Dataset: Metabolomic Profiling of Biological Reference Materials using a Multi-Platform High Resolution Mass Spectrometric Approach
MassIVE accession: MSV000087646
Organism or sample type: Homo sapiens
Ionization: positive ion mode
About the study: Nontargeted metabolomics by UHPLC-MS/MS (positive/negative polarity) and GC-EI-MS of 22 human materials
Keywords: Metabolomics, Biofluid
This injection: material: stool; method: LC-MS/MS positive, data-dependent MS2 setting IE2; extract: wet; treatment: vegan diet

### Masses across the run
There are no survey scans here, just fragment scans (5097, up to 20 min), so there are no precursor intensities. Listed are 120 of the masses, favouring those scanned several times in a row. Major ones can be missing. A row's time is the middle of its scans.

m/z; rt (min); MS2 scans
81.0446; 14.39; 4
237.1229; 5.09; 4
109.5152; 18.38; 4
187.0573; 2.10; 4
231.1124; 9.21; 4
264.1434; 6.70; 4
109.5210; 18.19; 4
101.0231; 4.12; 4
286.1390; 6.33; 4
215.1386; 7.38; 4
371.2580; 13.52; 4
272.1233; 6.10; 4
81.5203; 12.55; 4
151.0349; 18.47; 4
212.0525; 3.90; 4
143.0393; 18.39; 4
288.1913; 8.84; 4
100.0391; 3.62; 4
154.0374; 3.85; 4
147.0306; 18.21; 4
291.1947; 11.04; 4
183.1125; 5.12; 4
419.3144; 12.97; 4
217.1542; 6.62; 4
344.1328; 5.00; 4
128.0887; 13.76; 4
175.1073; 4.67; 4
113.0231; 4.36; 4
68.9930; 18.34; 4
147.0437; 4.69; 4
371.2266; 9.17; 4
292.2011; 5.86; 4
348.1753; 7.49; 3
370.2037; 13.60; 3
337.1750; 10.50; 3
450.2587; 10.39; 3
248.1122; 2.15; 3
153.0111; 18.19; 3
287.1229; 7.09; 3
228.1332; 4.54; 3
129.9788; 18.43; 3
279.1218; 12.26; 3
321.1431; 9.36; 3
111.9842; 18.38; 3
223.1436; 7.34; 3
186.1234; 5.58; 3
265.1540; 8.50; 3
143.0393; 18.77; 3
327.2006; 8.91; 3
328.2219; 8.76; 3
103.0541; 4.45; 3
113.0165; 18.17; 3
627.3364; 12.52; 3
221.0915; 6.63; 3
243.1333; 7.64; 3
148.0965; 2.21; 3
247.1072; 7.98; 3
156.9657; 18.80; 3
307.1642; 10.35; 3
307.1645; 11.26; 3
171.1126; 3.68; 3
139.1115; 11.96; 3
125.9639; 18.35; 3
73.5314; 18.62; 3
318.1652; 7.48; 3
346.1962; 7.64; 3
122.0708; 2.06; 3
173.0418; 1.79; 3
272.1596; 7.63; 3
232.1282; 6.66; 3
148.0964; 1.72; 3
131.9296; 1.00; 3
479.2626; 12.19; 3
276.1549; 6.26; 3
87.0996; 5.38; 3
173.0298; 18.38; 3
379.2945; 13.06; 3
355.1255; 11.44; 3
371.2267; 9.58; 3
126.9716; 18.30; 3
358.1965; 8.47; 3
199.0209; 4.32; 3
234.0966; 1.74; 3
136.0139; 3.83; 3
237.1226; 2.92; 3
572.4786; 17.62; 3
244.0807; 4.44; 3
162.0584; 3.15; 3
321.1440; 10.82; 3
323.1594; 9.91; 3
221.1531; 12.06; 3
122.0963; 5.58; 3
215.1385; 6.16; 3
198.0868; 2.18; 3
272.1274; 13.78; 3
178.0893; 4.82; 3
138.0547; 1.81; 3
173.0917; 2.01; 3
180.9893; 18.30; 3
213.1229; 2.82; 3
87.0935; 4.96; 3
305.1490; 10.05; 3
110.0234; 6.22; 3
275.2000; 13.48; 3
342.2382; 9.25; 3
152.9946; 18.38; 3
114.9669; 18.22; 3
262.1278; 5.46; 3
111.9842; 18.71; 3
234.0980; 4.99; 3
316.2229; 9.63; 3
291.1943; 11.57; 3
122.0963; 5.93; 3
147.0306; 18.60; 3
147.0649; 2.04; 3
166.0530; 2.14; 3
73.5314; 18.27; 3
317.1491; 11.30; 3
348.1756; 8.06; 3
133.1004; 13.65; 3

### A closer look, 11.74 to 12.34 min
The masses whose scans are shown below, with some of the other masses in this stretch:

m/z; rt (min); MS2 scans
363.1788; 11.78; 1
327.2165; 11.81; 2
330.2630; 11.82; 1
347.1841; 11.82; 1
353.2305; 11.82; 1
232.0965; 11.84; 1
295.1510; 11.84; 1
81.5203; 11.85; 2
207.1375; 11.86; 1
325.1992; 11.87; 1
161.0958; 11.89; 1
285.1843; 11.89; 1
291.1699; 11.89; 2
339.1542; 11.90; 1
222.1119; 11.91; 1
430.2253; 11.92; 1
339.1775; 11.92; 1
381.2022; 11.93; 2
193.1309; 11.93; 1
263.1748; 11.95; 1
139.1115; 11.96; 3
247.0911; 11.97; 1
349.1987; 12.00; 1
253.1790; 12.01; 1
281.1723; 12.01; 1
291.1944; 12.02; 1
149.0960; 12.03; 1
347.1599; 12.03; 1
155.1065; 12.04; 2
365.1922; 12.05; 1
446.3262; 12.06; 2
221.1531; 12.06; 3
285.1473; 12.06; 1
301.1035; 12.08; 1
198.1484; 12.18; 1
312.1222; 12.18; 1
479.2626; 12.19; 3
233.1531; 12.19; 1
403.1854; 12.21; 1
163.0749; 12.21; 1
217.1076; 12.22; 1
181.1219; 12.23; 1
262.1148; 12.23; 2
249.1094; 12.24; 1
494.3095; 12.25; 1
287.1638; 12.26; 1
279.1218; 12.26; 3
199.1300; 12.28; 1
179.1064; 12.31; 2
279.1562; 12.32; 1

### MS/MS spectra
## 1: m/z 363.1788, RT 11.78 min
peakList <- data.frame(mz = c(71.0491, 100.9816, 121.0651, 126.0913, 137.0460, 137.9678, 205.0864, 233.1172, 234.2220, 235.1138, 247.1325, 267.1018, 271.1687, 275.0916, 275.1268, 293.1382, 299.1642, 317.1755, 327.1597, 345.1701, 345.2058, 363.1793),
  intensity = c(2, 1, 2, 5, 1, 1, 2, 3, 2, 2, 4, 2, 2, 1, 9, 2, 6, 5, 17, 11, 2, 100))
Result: C20H27O6+; most likely C20H26O6 as [M+H]+. No structure assigned.

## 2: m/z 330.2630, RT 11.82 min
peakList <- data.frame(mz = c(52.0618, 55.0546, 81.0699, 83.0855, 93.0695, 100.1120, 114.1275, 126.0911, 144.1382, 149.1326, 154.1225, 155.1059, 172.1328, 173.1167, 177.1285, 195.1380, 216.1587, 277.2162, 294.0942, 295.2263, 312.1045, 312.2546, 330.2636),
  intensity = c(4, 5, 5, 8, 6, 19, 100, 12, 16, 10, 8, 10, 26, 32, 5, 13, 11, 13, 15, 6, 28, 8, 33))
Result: The ion is C18H36NO4+.

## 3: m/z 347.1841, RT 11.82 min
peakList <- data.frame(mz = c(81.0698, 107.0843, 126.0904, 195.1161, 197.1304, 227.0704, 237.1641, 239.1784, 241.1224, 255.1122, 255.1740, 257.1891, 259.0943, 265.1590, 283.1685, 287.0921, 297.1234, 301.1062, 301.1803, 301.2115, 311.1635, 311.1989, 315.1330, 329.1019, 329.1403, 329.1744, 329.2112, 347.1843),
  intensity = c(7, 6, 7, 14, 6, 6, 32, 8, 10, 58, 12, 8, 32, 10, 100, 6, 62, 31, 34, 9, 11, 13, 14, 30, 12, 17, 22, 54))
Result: Neutral losses: H2O to 329.1744, 2 H2O to 311.1635, CH2O2 + H2O to 283.1685. The ion is C20H27O5+.

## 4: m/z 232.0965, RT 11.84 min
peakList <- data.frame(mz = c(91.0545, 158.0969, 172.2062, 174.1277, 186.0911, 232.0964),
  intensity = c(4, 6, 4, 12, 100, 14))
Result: Neutral losses: CH2O2 to 186.0911. C13H14NO3+; most likely C13H13NO3 as [M+H]+. No structure assigned.
Candidates for C13H13NO3 [M+H]+, with the chance of each:
(4,6-Dimethyl-2-oxo-2H-quinolin-1-yl)-acetic acid, Cc1ccc2c(c1)c(C)cc(=O)n2CC(=O)O, p=0.15
other, p=0.85

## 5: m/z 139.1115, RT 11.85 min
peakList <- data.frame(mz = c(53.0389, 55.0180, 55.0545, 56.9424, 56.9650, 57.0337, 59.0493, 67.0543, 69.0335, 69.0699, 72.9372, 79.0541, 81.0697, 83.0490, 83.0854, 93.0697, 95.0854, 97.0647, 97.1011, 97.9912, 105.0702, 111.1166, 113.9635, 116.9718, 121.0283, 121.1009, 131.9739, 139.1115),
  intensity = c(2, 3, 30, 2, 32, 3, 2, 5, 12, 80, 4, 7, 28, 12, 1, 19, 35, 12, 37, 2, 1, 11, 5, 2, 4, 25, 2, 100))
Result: The ion is C9H15O+.

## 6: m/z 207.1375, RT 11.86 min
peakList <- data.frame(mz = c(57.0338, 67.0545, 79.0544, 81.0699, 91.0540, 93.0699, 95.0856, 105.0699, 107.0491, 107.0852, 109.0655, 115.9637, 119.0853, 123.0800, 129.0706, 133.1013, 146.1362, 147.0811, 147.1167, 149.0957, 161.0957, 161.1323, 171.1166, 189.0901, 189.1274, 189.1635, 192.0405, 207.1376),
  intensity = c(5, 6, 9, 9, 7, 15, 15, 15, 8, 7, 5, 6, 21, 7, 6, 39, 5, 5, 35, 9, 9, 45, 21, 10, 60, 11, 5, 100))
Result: Neutral losses: H2O to 189.1274, 2 H2O to 171.1166, CH2O2 to 161.1323, C2H4O2 to 147.1167. The ion is C13H19O2+. This scan alone may not settle the call.

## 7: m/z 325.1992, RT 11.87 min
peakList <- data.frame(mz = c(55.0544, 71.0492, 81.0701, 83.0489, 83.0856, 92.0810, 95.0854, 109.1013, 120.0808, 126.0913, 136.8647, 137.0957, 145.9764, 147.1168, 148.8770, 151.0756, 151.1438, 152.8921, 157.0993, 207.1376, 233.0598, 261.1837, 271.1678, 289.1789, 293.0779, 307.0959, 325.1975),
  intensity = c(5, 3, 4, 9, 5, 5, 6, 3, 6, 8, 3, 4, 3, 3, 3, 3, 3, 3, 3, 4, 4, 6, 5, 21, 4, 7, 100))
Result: Neutral losses: 2 H2O to 289.1789, 3 H2O to 271.1678, CH2O2 + H2O to 261.1837. Fragments with one fitting formula: 126.0913 C7H12NO+, 120.0808 C8H10N+, 95.0854 C7H11+, 83.0856 C6H11+, 83.0489 C5H7O+. Often a marker: 120.0808 (phenylalanine immonium); isomers are possible. No confident formula. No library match.

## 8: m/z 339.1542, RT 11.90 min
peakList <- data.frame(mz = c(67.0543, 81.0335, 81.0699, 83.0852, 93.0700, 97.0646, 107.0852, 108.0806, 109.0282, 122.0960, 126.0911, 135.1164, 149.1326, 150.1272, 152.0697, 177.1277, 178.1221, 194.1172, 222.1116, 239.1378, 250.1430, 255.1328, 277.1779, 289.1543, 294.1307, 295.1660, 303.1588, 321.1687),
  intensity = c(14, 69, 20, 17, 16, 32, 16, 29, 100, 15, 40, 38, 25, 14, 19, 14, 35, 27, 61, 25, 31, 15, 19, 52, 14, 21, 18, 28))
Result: Best ion formula, uncertain: C16H23N2O6+.

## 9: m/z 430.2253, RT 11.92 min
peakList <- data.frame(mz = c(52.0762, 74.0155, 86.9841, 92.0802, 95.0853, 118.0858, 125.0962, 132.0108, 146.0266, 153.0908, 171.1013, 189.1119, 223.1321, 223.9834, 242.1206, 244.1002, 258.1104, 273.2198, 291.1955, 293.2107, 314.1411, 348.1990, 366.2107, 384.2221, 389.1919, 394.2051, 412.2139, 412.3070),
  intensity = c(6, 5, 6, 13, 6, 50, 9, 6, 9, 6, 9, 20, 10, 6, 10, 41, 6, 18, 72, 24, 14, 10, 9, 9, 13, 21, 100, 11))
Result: Neutral losses: H2O to 412.2139, 2 H2O to 394.2051. Best ion formula, uncertain: C21H36NO6S+.

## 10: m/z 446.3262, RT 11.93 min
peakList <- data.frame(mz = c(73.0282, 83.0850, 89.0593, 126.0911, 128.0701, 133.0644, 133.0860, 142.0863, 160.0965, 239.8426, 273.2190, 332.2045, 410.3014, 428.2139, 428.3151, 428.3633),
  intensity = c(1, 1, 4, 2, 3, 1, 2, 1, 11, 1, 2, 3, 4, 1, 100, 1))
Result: The ion is C27H44NO4+. Likely class: Steroids and steroid derivatives.

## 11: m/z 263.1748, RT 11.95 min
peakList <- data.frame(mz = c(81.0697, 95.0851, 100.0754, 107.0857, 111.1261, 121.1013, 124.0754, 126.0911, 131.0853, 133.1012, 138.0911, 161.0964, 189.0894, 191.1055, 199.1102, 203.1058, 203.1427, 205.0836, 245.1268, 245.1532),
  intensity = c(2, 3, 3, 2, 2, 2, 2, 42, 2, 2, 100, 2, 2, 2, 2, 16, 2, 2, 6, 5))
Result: The ion is C15H23N2O2+.

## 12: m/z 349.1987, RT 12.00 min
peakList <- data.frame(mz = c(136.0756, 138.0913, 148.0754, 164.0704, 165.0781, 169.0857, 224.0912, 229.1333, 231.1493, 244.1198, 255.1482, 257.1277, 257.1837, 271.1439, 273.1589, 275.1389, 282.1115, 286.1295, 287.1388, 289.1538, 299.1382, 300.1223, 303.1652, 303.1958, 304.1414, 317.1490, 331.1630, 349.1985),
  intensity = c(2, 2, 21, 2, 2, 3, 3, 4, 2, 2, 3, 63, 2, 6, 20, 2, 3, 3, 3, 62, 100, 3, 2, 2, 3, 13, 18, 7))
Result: Best ion formula, uncertain: C20H29O5+. The call may need more than this one scan. Some main peaks are unassigned, so the spectrum may be mixed.

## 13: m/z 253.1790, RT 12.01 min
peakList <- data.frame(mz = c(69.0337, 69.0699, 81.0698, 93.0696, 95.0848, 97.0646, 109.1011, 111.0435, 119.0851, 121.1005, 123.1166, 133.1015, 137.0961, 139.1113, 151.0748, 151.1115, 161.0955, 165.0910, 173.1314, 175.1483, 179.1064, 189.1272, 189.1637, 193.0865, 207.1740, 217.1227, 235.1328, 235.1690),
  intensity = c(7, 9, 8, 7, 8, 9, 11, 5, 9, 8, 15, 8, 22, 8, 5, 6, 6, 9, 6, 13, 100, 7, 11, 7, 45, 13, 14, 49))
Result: C15H25O3+; most likely C15H24O3 as [M+H]+. No structure assigned.

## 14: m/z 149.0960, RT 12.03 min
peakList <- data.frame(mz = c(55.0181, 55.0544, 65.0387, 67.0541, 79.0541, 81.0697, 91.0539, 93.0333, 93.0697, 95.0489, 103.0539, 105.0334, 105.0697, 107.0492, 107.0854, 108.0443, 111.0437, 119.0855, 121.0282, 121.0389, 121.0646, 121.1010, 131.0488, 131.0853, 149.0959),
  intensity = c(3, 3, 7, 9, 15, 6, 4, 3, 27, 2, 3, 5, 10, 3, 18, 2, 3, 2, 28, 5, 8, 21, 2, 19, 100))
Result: Neutral losses: H2O to 131.0853, CO to 121.1010, C2H4 to 121.0646, C2H2O to 107.0854. The ion is C10H13O+.

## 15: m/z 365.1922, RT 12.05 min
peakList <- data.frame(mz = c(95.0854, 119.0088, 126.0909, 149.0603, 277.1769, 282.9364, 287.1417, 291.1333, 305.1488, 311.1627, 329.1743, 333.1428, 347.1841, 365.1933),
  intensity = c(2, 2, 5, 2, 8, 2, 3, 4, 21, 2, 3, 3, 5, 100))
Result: Best ion formula, uncertain: C18H30NaO6+. The call may need more than this one scan.

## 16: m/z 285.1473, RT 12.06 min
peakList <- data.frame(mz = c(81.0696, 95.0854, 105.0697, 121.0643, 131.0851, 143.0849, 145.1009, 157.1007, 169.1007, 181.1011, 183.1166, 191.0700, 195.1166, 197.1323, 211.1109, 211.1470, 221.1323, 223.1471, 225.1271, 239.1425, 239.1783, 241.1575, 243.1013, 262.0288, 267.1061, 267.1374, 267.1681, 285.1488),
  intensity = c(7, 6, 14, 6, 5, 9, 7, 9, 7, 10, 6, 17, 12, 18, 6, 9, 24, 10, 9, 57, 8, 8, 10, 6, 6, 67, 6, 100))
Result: The ion is C18H21O3+.

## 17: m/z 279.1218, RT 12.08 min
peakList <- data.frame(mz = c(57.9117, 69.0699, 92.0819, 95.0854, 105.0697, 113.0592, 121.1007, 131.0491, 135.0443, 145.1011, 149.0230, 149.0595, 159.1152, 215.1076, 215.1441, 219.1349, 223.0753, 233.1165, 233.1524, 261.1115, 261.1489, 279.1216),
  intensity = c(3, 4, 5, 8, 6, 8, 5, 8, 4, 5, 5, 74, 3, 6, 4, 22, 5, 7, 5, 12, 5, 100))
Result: C15H19O5+; most likely C15H18O5 as [M+H]+. No structure assigned.
Candidates for C15H18O5 [M+H]+, with the chance of each:
CC(CC(=O)CC(C)c1ccc(C(=O)O)cc1)C(=O)O (in silico), p=0.15
other, p=0.85

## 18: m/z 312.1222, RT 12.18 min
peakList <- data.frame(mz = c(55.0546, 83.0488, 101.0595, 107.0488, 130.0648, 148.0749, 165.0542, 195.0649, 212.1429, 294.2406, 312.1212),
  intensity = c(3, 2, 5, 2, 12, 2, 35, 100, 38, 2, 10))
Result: The ion is C18H18NO4+.

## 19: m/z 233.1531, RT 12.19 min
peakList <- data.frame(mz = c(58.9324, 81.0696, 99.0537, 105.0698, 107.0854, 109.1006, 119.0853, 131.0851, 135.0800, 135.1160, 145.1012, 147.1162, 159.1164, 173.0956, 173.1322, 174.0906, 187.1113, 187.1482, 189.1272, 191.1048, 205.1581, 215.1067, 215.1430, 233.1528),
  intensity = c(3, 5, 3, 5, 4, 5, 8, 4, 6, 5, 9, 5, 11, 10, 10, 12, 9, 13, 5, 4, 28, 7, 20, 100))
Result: The ion is C15H21O2+. Likely class: Prenol lipids. Possibly formed in the source.

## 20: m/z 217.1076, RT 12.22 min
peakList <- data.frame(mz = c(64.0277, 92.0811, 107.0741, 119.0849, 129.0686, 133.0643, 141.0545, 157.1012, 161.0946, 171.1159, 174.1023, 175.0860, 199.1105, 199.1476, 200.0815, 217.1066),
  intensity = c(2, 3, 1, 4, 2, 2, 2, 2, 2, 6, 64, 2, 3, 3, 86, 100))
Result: C11H13N4O+; most likely C11H12N4O as [M+H]+. No structure assigned.

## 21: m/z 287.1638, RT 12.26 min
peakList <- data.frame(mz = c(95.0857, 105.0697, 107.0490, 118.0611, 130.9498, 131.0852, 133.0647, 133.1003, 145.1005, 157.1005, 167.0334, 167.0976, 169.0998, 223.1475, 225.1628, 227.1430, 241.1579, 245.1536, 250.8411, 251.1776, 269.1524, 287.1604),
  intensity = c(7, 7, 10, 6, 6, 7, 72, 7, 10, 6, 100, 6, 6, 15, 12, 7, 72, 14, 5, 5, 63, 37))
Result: Neutral losses: H2O to 269.1524, C2H2O to 245.1536, CH2O2 to 241.1579, CH2O2 + H2O to 223.1475. The ion is C18H23O3+.

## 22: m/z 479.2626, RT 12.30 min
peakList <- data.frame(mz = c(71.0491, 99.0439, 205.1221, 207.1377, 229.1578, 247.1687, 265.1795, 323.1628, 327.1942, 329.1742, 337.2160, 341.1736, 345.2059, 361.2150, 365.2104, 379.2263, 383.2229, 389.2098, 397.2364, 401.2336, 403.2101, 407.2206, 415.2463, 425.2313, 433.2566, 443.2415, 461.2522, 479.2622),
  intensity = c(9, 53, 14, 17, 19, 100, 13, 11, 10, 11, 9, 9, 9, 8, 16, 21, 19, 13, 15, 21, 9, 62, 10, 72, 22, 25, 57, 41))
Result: The ion is C26H39O8+.

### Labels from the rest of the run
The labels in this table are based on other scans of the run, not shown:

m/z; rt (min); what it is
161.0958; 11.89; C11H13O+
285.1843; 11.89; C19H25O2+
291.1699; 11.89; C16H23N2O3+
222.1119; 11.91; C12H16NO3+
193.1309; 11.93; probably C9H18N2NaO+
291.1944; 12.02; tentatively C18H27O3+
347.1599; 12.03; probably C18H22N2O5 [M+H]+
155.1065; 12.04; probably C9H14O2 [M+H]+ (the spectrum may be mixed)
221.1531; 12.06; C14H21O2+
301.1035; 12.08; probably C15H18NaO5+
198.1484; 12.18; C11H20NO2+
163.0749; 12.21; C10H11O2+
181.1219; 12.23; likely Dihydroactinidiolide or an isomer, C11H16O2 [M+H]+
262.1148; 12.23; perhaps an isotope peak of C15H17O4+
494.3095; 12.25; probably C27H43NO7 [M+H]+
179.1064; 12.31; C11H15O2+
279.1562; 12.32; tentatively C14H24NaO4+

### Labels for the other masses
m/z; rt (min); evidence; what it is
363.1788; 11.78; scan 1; probably C20H26O6 [M+H]+
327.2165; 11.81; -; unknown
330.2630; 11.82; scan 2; C18H36NO4+
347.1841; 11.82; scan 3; probably C20H27O5+
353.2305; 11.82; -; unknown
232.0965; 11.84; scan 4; probably C13H13NO3 [M+H]+
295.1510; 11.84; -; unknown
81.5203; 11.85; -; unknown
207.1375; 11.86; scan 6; probably C13H19O2+
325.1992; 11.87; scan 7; unknown
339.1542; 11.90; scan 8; tentatively C16H23N2O6+
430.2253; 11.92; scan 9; tentatively C21H36NO6S+
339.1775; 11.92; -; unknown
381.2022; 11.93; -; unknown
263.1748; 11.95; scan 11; C15H23N2O2+
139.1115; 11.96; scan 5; C9H15O+
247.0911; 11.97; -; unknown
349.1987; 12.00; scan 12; tentatively C20H29O5+ (the spectrum may be mixed)
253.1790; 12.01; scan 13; probably C15H24O3 [M+H]+
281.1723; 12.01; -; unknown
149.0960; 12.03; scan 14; C10H13O+
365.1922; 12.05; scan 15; tentatively C18H30NaO6+
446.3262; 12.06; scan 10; C27H44NO4+
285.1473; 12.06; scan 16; C18H21O3+
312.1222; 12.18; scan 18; C18H18NO4+
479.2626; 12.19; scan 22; C26H39O8+
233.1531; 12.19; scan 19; C15H21O2+
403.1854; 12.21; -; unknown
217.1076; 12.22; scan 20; probably C11H12N4O [M+H]+
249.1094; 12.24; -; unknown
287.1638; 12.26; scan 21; C18H23O3+
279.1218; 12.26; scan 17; probably C15H18O5 [M+H]+
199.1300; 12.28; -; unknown